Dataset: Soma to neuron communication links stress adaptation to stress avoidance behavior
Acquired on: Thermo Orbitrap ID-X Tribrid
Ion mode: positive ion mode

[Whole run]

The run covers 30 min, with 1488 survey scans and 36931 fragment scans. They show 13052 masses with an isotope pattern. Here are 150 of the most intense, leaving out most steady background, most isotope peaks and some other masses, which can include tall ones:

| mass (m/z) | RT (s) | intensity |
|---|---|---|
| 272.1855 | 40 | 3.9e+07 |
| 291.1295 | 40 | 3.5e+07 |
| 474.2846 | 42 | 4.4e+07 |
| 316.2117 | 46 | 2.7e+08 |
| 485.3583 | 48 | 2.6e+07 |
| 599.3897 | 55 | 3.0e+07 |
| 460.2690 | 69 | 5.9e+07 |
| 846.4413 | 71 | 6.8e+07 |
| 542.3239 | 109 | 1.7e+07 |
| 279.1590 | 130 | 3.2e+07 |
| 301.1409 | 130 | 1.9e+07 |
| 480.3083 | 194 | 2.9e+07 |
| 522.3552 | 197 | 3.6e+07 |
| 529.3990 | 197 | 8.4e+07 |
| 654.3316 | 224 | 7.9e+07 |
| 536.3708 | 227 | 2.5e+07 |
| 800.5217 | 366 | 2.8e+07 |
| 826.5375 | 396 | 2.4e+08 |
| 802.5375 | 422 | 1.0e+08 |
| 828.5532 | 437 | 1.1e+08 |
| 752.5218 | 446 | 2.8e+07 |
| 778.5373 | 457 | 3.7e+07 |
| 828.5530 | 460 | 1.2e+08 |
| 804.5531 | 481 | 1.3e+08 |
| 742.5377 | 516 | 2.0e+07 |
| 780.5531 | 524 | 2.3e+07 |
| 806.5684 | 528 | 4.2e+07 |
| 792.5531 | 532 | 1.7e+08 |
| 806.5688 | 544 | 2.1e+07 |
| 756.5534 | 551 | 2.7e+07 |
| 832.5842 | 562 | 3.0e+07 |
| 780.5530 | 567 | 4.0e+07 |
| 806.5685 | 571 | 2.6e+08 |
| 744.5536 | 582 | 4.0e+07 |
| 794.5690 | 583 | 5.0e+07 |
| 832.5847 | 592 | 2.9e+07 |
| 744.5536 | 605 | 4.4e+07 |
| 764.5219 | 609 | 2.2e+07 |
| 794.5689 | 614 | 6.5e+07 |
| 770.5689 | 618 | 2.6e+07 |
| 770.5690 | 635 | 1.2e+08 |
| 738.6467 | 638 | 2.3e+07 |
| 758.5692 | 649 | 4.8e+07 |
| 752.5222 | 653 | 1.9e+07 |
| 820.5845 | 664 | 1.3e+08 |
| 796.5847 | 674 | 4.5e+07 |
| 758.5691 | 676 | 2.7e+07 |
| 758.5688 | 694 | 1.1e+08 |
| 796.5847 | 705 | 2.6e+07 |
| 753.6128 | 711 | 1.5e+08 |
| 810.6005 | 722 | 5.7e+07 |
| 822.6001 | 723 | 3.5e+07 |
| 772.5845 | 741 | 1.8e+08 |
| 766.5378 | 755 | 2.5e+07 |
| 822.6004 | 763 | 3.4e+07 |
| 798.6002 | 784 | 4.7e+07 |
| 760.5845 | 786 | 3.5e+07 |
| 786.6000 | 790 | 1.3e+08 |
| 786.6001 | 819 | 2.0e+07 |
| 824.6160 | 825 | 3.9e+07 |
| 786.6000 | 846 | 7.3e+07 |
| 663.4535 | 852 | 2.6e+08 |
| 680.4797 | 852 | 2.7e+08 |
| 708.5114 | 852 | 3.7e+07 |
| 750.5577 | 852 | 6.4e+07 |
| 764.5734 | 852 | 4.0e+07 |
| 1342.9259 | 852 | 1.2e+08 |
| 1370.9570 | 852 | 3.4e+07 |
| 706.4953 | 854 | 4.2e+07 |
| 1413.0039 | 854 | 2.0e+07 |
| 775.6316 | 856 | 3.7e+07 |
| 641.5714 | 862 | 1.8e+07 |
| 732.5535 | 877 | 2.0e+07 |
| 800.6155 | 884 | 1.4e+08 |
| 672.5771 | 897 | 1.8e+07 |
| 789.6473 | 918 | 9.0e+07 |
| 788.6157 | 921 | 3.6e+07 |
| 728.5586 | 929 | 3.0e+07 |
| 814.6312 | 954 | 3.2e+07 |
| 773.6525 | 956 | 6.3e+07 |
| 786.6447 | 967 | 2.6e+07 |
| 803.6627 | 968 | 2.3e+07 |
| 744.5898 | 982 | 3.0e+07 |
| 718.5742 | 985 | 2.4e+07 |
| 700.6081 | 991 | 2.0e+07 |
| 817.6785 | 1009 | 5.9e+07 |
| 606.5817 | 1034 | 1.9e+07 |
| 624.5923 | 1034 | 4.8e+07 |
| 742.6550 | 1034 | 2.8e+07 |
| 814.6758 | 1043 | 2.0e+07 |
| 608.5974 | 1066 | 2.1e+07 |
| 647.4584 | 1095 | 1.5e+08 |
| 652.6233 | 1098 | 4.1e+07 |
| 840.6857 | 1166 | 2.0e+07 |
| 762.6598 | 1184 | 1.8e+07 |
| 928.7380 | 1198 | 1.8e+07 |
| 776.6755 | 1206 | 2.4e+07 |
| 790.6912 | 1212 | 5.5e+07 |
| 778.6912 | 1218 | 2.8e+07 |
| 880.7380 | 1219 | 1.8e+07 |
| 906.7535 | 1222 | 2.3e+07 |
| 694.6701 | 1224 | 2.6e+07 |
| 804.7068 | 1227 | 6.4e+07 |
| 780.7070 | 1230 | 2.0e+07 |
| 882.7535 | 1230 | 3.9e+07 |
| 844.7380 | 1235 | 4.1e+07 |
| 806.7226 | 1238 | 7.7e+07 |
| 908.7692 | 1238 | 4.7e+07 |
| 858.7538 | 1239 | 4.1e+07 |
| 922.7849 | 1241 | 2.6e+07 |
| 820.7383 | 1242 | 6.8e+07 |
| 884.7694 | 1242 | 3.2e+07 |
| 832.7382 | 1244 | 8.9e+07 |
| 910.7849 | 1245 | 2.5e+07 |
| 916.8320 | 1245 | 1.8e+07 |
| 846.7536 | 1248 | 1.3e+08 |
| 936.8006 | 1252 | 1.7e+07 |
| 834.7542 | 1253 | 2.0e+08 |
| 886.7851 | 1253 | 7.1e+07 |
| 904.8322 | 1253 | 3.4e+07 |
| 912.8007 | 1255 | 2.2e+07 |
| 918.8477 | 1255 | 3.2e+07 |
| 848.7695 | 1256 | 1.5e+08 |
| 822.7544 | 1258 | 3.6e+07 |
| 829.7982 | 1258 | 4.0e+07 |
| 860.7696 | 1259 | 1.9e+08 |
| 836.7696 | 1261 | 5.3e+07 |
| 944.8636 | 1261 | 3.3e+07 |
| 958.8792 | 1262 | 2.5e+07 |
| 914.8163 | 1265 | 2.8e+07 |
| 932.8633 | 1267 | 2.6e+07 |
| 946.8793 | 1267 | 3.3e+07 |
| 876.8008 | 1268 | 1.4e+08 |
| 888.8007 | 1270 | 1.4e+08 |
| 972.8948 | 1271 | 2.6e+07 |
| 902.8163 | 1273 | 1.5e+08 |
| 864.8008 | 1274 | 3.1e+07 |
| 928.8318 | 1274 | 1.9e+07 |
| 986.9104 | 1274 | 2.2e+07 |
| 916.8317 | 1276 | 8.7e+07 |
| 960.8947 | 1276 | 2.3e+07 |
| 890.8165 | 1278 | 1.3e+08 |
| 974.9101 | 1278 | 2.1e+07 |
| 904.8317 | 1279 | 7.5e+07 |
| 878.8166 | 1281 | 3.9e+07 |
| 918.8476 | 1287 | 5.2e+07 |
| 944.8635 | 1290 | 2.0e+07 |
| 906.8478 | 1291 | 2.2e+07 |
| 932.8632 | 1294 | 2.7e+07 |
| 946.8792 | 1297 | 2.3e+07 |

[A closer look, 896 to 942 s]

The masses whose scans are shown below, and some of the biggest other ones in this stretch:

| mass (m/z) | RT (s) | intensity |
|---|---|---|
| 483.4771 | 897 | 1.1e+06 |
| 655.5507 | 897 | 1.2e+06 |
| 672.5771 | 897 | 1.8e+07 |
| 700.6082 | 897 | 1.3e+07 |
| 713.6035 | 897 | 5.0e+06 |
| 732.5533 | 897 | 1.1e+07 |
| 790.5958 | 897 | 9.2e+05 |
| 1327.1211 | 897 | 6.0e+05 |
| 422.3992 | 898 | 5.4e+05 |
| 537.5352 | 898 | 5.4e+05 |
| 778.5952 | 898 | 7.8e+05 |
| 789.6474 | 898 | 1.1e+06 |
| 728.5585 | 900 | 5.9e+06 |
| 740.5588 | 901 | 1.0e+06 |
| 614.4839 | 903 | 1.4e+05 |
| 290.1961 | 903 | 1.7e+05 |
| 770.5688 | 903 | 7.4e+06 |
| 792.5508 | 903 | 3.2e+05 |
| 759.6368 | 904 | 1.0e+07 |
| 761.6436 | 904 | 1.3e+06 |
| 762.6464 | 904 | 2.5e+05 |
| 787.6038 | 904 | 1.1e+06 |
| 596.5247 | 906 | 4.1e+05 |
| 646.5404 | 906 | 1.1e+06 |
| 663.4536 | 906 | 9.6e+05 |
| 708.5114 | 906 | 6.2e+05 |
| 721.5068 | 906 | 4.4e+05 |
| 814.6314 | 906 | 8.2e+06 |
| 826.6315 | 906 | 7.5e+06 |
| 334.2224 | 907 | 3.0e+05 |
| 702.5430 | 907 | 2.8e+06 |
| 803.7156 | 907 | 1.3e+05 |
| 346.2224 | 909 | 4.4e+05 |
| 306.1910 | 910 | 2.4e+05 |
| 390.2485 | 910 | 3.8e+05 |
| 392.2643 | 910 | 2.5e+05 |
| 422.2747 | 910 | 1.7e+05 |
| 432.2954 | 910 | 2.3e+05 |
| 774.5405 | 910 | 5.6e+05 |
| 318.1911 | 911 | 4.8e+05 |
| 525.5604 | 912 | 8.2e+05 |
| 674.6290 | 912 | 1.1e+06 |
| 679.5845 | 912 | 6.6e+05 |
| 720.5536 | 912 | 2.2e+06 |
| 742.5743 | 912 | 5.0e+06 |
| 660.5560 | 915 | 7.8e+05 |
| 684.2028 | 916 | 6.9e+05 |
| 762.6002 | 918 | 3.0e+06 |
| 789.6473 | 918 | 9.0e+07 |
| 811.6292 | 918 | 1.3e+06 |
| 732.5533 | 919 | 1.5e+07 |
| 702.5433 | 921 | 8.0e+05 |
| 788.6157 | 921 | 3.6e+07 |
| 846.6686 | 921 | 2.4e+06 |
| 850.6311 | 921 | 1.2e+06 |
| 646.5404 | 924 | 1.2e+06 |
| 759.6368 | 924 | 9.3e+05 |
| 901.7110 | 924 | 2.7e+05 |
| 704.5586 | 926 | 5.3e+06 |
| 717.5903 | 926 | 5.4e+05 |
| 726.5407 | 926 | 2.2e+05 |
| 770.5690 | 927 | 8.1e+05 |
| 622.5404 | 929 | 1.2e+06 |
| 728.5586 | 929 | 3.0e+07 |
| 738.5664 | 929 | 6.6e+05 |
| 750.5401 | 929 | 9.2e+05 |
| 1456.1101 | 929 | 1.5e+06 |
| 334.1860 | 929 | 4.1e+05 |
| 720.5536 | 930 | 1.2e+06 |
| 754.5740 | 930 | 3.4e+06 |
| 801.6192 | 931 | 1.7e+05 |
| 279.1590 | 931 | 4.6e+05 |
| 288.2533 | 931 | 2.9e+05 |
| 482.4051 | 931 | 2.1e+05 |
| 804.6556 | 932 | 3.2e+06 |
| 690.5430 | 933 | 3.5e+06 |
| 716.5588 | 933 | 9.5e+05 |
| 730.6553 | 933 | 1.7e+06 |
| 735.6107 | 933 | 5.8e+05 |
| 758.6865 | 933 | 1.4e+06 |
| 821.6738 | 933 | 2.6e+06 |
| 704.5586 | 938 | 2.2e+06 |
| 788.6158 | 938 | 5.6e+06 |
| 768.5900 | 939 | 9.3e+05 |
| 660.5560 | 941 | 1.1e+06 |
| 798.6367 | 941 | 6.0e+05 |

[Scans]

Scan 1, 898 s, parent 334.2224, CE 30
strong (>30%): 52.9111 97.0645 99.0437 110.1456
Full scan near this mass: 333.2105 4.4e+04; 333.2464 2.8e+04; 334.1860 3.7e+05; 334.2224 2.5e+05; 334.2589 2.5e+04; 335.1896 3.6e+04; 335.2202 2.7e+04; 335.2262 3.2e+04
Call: Ion formula C16H32NO6+; adduct and structure open. A better scan would help confirm this. The spectrum may be mixed.
Fragment ions: 99.0437 = C5H7O2+ | 97.0645 = C6H9O+

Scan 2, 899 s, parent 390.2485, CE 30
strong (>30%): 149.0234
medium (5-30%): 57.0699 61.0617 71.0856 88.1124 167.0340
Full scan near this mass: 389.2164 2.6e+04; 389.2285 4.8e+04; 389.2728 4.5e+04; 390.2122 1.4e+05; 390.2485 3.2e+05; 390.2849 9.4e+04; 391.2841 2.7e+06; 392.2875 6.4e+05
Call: Small ions: 71.0856 C5H11+, 57.0699 C4H9+.

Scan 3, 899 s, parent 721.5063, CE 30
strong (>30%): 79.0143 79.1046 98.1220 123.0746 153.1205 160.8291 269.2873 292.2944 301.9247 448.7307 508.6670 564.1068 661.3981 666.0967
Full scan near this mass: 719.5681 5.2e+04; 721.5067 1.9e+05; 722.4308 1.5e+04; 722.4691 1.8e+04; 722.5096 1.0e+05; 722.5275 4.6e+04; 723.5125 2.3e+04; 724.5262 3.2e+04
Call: Tentative composition C44H70N2O4P+. Another ion of the same compound would help confirm this. Much of the strong signal is not assigned to this ion.

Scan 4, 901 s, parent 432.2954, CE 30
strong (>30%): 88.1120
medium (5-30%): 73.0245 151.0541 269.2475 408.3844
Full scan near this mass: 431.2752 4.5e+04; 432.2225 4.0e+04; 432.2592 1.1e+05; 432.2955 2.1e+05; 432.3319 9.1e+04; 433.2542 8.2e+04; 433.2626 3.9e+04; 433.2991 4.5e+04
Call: Tentative composition C22H42NO7+. The spectrum may be mixed.
Fragment ions: 269.2475 = C17H33O2+ | 151.0541 = C12H7+ | 88.1120 = C5H14N+

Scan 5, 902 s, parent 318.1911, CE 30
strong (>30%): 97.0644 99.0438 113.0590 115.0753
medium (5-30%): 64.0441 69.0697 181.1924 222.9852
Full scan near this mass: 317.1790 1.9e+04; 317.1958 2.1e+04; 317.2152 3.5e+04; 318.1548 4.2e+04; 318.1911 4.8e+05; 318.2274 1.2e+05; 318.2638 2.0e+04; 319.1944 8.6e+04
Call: Ion C15H28NO6+, likely [M+NH4]+ of C15H24O6; structure open. A better scan would help confirm this.
Fragment ions: 115.0753 = C6H11O2+ | 113.0590 = C6H9O2+ | 99.0438 = C5H7O2+ | 97.0644 = C6H9O+ | 69.0697 = C5H9+

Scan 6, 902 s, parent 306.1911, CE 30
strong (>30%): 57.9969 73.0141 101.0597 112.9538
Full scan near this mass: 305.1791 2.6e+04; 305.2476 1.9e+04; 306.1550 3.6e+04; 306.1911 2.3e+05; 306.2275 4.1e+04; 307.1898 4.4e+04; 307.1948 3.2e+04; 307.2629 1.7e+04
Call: Tentative composition C14H28NO6+. A better scan would help confirm this. Much of the strong signal is not assigned to this ion.

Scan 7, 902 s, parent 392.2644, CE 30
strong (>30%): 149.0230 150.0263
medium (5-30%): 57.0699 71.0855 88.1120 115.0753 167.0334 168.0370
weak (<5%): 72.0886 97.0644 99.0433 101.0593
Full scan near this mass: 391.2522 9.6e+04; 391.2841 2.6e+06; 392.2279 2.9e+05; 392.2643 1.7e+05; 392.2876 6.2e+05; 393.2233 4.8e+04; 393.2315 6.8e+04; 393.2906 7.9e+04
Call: Tentative composition C19H38NO7+. Another ion of the same compound would help confirm this. The spectrum may be mixed.
Fragment ions: 167.0334 = C8H7O4+ | 149.0230 = C8H5O3+ | 115.0753 = C6H11O2+ | 99.0433 = C5H7O2+ | 97.0644 = C6H9O+ | 88.1120 = C5H14N+ | 71.0855 = C5H11+ | 57.0699 = C4H9+

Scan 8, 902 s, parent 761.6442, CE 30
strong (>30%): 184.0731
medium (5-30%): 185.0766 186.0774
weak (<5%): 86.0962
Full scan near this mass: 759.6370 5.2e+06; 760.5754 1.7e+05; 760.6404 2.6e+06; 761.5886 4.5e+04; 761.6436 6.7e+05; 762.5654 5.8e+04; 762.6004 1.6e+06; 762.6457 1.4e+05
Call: [M+H]+ of SM 38:1;O2, C43H87N2O6P. What was isolated is the M+2 isotope of that ion.

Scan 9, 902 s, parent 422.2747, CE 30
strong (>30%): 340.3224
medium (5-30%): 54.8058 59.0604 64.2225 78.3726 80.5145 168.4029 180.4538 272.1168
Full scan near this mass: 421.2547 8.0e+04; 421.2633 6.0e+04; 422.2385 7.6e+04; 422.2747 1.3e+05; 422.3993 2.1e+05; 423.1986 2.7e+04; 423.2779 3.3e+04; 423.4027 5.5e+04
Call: Tentative composition C20H40NO8+. Another ion of the same compound would help confirm this. Much of the strong signal is not assigned to this ion. The spectrum may be mixed.

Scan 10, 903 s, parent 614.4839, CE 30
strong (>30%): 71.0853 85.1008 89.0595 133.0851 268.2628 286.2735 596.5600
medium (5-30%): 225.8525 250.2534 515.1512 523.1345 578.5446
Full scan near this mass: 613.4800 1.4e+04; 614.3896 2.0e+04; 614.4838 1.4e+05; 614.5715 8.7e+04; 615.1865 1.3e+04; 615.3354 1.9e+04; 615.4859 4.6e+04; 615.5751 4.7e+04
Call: Tentative composition C31H68NO10+.
Fragment ions: 286.2735 = C17H36NO2+ | 268.2628 = C17H34NO+ | 250.2534 = C17H32N+ | 133.0851 = C6H13O3+ | 89.0595 = C4H9O2+ | 85.1008 = C6H13+ | 71.0853 = C5H11+

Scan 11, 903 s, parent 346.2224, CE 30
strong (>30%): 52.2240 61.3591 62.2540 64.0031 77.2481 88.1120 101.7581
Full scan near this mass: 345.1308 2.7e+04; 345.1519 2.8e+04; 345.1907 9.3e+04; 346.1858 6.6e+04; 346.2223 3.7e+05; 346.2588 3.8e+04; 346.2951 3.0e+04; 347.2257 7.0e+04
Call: Tentative composition C17H32NO6+. A better scan would help confirm this. Much of the strong signal is not assigned to this ion.

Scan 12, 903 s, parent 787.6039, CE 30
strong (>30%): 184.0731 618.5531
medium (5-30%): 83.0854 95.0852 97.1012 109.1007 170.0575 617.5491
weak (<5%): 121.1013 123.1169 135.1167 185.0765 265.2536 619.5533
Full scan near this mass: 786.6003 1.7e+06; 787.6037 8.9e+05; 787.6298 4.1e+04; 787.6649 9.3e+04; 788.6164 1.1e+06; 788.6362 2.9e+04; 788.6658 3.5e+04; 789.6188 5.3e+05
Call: Ion formula C44H85NO8P+; adduct and structure open. Class: Glycerophospholipids. What was isolated is the M+1 isotope of that ion.

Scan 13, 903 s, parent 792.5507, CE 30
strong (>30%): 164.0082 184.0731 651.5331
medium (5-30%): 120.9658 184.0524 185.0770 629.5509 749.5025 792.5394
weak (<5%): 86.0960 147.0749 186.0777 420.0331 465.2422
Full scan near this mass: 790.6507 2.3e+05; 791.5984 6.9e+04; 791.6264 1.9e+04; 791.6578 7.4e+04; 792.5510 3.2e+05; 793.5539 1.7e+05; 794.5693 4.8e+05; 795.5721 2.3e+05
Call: Tentative composition C43H80NNaO8P+. Class: Glycerophospholipids.
Fragment ions: 629.5509 = C41H73O4+ | 164.0082 = C2H8NNaO4P+

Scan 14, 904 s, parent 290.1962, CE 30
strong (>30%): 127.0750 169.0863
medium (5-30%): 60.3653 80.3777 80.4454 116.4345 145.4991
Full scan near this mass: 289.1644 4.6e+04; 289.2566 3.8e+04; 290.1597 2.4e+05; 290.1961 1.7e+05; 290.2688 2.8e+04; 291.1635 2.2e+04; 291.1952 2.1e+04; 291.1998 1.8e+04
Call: Tentative composition C14H28NO5+. A better scan would help confirm this. Much of the strong signal is not assigned to this ion. The spectrum may be mixed.

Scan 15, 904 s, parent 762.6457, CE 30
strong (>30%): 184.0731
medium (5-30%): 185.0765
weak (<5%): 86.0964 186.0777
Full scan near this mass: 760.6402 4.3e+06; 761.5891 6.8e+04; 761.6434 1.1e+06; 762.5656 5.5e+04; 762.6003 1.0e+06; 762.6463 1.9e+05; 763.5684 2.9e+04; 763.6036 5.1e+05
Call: Tentatively the lipid SM 37:1;O2 (C42H85N2O6P, [M+NH4]+). A better scan would help confirm this. The spectrum may be mixed.
Fragment ions: 184.0731 = C5H15NO4P+

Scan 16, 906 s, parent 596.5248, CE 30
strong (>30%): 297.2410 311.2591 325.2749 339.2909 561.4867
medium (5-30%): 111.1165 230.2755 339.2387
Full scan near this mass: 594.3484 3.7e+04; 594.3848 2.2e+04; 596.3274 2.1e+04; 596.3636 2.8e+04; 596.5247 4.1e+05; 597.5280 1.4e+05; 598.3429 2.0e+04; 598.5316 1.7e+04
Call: Ion formula C36H70NO5+; adduct and structure open. Class: Glycerolipids.
Fragment ions: 561.4867 = C36H65O4+ (H2O + NH3 lost) | 325.2749 = C23H35N+• | 297.2410 = C18H33O3+ | 111.1165 = C8H15+

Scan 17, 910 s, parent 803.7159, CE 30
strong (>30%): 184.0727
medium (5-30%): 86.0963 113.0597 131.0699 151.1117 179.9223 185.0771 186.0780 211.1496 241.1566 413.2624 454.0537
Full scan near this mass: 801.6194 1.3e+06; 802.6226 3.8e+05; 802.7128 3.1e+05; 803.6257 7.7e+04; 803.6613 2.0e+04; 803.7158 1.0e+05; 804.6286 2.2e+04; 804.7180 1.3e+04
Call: Small ions: 151.1117 C10H15O+, 131.0699 C6H11O3+, 113.0597 C6H9O2+, 86.0963 C5H12N+.

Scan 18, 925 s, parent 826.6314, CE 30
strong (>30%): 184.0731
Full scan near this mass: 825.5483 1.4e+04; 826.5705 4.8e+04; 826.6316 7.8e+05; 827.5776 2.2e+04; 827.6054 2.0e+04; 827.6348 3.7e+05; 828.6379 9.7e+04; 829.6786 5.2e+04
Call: Ion formula C47H89NO8P+; adduct and structure open. Class: Glycerophospholipids.
Fragment ions: 184.0731 = C5H15NO4P+

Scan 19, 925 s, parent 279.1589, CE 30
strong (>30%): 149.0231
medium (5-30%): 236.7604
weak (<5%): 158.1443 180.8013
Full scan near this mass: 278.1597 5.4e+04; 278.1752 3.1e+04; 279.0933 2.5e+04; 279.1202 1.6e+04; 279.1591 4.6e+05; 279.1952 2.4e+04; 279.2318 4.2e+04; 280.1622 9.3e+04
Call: Ion formula C16H23O4+; adduct and structure open. Class: Benzene and substituted derivatives.
Structure candidates for C16H22O4 [M+H]+, most likely first: Dibutyl phthalate, CCCCOC(=O)c1ccccc1C(=O)OCCCC (26%) | Diisobutyl phthalate, CC(C)COC(=O)c1ccccc1C(=O)OCC(C)C (7%) | Octyl hydrogen phthalate, CCCCCCCCOC(=O)c1ccccc1C(=O)O (5%) | not listed (62%)
Fragment ions: 149.0231 = C8H5O3+

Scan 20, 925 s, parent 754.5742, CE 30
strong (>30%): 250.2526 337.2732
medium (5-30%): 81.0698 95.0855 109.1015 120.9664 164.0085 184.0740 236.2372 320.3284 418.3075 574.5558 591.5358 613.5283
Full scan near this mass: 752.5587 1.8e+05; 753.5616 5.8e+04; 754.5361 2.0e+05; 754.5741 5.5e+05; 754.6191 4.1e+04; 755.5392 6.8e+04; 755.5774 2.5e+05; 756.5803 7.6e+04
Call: Ion formula C43H81NO7P+; adduct and structure open. Class: Glycerophospholipids.
Fragment ions: 591.5358 = C41H69NO+• | 574.5558 = C38H72NO2+ | 418.3075 = C22H45NO4P+ | 337.2732 = C21H37O3+ | 250.2526 = C17H32N+ | 236.2372 = C16H30N+ | 109.1015 = C8H13+ | 95.0855 = C7H11+ | 81.0698 = C6H9+

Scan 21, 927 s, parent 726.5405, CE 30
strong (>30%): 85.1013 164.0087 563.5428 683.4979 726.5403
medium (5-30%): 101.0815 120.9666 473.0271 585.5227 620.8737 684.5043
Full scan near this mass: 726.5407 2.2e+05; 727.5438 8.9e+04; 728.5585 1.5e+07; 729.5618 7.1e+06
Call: Ion C39H78NNaO7P+, likely [M+Na]+ of C39H78NO7P; structure open. Class: Glycerophospholipids.
Fragment ions: 726.5403 = precursor | 683.4979 = C37H73NaO7P+ (C2H5N lost) | 164.0087 = C2H8NNaO4P+ | 85.1013 = C6H13+

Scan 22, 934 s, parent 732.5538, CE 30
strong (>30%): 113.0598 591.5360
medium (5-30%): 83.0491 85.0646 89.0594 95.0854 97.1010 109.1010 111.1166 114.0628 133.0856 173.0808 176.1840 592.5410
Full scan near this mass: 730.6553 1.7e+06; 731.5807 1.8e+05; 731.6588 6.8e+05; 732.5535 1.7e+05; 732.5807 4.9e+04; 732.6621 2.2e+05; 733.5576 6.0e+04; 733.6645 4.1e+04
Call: Ion formula C40H79NO8P+; adduct and structure open. The spectrum may be mixed.

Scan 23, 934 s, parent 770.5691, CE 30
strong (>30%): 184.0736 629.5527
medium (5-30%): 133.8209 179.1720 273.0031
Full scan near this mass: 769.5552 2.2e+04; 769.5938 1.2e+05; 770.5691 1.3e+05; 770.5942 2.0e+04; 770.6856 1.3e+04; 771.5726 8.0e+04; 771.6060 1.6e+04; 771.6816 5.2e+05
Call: Ion formula C43H81NO8P+; adduct and structure open. A better scan would help confirm this.

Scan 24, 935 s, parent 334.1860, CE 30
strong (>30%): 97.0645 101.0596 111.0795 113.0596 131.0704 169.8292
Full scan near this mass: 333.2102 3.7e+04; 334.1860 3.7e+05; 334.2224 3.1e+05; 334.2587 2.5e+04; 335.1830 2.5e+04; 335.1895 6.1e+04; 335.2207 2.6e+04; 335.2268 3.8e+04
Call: Ion C15H28NO7+, likely [M+NH4]+ of C15H24O7; structure open.
Fragment ions: 131.0704 = C6H11O3+ | 113.0596 = C6H9O2+ | 111.0795 = C7H11O+ | 101.0596 = C5H9O2+ | 97.0645 = C6H9O+

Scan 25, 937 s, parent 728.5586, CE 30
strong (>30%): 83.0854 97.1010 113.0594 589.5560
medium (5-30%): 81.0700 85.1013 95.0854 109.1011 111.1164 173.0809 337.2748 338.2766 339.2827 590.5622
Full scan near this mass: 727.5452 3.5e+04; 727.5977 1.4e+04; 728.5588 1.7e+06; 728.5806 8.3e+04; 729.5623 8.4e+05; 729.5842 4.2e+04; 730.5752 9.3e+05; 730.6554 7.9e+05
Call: Tentative composition C41H79NO7P+.
Fragment ions: 589.5560 = C39H73O3+ | 337.2748 = C24H35N+• | 173.0809 = C8H13O4+ | 113.0594 = C6H9O2+ | 111.1164 = C8H15+ | 109.1011 = C8H13+ | 97.1010 = C7H13+ | 95.0854 = C7H11+ | 85.1013 = C6H13+ | 83.0854 = C6H11+ | 81.0700 = C6H9+

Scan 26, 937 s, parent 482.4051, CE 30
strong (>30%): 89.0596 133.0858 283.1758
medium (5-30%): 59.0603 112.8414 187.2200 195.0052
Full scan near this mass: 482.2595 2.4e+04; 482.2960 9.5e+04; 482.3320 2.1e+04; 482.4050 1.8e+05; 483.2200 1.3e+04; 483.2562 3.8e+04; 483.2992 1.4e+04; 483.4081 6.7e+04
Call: Ion C25H56NO7+, likely [M+NH4]+ of C25H52O7; structure open. Class: Organooxygen compounds.

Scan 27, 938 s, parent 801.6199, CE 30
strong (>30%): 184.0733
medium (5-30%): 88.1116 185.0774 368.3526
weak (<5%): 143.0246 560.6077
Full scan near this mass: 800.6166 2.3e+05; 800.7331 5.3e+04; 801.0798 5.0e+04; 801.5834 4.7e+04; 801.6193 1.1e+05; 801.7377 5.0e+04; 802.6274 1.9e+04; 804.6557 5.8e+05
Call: [M+H]+ of C45H86NO8P; a weak lead is CCCCCC=CCC=CCCCCCCCC(=O)OC(COC(=O)CCCCCCCCCCCCCCCCCCC)COP(=O)(O)OCCN(C)C or something close to it. Class: Glycerophospholipids. What was isolated is the M+1 isotope of that ion. The spectrum may be mixed.

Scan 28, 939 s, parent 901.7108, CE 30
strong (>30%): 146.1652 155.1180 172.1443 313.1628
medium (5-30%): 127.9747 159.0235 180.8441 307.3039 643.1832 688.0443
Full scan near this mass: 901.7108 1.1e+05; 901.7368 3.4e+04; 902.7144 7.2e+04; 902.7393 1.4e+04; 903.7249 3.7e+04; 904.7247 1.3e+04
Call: Small ions: 172.1443 C8H18N3O+, 155.1180 C8H15N2O+, 146.1652 C7H20N3+.

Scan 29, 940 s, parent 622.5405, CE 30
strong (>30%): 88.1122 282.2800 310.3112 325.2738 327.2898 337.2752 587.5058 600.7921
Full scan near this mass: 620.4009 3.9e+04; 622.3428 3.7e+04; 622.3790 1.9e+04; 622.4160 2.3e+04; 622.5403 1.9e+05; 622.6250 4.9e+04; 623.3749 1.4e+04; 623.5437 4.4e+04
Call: Ion formula C38H72NO5+; adduct and structure open.

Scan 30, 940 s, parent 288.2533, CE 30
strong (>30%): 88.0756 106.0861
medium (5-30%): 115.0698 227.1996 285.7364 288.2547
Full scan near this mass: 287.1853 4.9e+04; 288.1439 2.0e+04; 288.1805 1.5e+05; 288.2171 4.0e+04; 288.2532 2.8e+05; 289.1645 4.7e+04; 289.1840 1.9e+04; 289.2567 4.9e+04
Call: Lauryl diethanolamide, CCCCCCCCCCCC(=O)N(CCO)CCO or a close isomer (C16H33NO3, [M+H]+). Class: Fatty Acyls.
Structure candidates for C16H33NO3 [M+H]+, most likely first: Lauryl diethanolamide, CCCCCCCCCCCC(=O)N(CCO)CCO (16%) | not listed (84%)
Fragment ions: 288.2547 = precursor | 227.1996 = C14H27O2+ (C2H7NO lost) | 106.0861 = C4H12NO2+ | 88.0756 = C4H10NO+

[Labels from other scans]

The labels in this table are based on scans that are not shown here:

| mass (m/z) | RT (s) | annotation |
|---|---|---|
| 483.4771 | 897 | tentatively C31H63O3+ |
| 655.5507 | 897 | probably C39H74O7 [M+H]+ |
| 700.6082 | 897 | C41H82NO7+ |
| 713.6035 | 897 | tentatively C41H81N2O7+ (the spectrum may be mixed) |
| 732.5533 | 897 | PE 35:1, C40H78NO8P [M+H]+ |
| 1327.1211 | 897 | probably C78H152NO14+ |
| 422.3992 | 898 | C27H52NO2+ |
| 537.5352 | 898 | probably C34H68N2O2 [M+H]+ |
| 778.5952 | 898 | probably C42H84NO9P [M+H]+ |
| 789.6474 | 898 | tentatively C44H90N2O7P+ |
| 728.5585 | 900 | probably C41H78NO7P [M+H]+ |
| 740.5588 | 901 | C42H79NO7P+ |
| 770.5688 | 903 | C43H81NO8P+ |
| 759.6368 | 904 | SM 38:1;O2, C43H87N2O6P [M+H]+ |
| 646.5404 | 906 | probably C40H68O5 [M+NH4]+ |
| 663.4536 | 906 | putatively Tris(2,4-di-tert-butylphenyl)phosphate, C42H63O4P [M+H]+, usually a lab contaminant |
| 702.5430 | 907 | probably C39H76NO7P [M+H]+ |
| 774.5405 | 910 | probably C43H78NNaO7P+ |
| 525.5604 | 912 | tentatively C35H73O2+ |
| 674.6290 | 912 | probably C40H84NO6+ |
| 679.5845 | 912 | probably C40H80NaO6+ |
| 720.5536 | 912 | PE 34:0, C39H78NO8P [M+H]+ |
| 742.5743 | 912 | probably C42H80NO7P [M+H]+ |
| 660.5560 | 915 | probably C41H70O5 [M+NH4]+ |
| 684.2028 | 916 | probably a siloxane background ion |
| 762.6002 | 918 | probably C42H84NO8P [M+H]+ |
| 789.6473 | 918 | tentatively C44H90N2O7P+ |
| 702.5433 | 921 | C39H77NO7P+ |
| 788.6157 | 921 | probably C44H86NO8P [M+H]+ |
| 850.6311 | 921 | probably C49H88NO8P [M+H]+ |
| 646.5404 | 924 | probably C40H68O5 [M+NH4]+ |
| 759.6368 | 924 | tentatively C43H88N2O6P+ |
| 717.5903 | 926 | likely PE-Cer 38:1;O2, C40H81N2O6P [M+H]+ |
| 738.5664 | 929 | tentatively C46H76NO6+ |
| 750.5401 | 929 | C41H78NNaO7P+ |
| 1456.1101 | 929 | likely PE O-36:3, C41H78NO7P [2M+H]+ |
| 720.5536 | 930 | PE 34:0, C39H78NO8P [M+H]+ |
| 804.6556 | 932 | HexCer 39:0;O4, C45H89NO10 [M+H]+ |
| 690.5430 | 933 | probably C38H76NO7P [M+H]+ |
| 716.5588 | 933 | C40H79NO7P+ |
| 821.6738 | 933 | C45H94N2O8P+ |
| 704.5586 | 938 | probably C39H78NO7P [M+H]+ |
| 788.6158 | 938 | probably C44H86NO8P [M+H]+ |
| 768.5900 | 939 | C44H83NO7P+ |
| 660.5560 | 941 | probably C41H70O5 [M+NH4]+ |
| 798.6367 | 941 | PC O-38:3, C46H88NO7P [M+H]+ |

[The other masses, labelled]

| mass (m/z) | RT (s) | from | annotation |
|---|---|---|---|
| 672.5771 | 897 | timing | probably [M+NH4]+ of the molecule that gives 655.5507 (C39H74O7) |
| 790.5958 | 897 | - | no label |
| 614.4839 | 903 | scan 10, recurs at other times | tentatively C31H68NO10+ (perhaps background, or a peak's tail) |
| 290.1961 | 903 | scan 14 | tentatively C14H28NO5+ (the spectrum may be mixed) |
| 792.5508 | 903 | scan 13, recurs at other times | tentatively C43H80NNaO8P+ (perhaps background, or a peak's tail) |
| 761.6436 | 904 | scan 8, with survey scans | probably an isotope peak of 759.6368 |
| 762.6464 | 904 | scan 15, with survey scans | probably an isotope peak of 759.6368, and not the ion that its scan alone suggests |
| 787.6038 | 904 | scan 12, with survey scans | probably an isotope peak of 786.6003 |
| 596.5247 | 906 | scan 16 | C36H70NO5+ |
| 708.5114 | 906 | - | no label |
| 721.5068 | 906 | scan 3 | tentatively C44H70N2O4P+ (the spectrum may be mixed) |
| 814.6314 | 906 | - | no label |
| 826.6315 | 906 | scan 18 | C47H89NO8P+ |
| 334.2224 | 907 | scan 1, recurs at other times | probably C16H32NO6+ (the spectrum may be mixed) (perhaps background, or a peak's tail) |
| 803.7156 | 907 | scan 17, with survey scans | probably an isotope peak of 802.7128 |
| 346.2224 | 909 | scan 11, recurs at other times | tentatively C17H32NO6+ (the spectrum may be mixed) (perhaps background, or a peak's tail) |
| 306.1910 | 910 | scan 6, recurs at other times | tentatively C14H28NO6+ (the spectrum may be mixed) (perhaps background, or a peak's tail) |
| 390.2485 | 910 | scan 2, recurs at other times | no label (perhaps background, or a peak's tail) |
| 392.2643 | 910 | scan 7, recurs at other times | tentatively C19H38NO7+ (the spectrum may be mixed) (perhaps background, or a peak's tail) |
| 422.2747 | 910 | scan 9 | tentatively C20H40NO8+ (the spectrum may be mixed) |
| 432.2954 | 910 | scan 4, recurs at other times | tentatively C22H42NO7+ (the spectrum may be mixed) (perhaps background, or a peak's tail) |
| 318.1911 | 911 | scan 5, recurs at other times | probably C15H24O6 [M+NH4]+ (perhaps background, or a peak's tail) |
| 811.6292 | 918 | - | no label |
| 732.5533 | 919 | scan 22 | probably C40H79NO8P+ (the spectrum may be mixed) |
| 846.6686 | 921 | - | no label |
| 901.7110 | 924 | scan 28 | no label |
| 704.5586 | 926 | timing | probably [M+H]+ of the molecule that gives 726.5407 (C39H78NO7P) |
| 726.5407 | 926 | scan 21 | probably C39H78NO7P [M+Na]+ |
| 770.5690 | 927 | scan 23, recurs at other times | probably C43H81NO8P+ (perhaps background, or a peak's tail) |
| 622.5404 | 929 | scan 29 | probably C38H72NO5+ |
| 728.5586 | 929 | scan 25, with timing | probably [M+H]+ of the molecule that gives 1456.1101 (likely PE O-36:3) |
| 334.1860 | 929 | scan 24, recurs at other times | probably C15H24O7 [M+NH4]+ (perhaps background, or a peak's tail) |
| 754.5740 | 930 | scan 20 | C43H81NO7P+ |
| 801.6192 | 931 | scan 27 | perhaps an isotope peak of C45H87NO8P+ |
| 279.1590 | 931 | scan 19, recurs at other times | C16H23O4+ (perhaps background, or a peak's tail) |
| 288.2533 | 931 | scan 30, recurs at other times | Lauryl diethanolamide or an isomer, C16H33NO3 [M+H]+, usually a lab contaminant (perhaps background, or a peak's tail) |
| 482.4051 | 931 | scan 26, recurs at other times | probably C25H52O7 [M+NH4]+ (perhaps background, or a peak's tail) |
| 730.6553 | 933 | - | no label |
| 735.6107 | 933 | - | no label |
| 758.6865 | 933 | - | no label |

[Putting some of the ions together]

- At 897 s, 2 masses probably come from one molecule, C39H74O7: 655.5507 [M+H]+ and 672.5771 [M+NH4]+.
- At 926 s, 2 masses probably come from one molecule, C39H78NO7P: 726.5407 [M+Na]+ and 704.5586 [M+H]+.
- At 929 s, 2 masses probably come from one molecule, likely PE O-36:3 (C41H78NO7P): 1456.1101 [2M+H]+ and 728.5586 [M+H]+.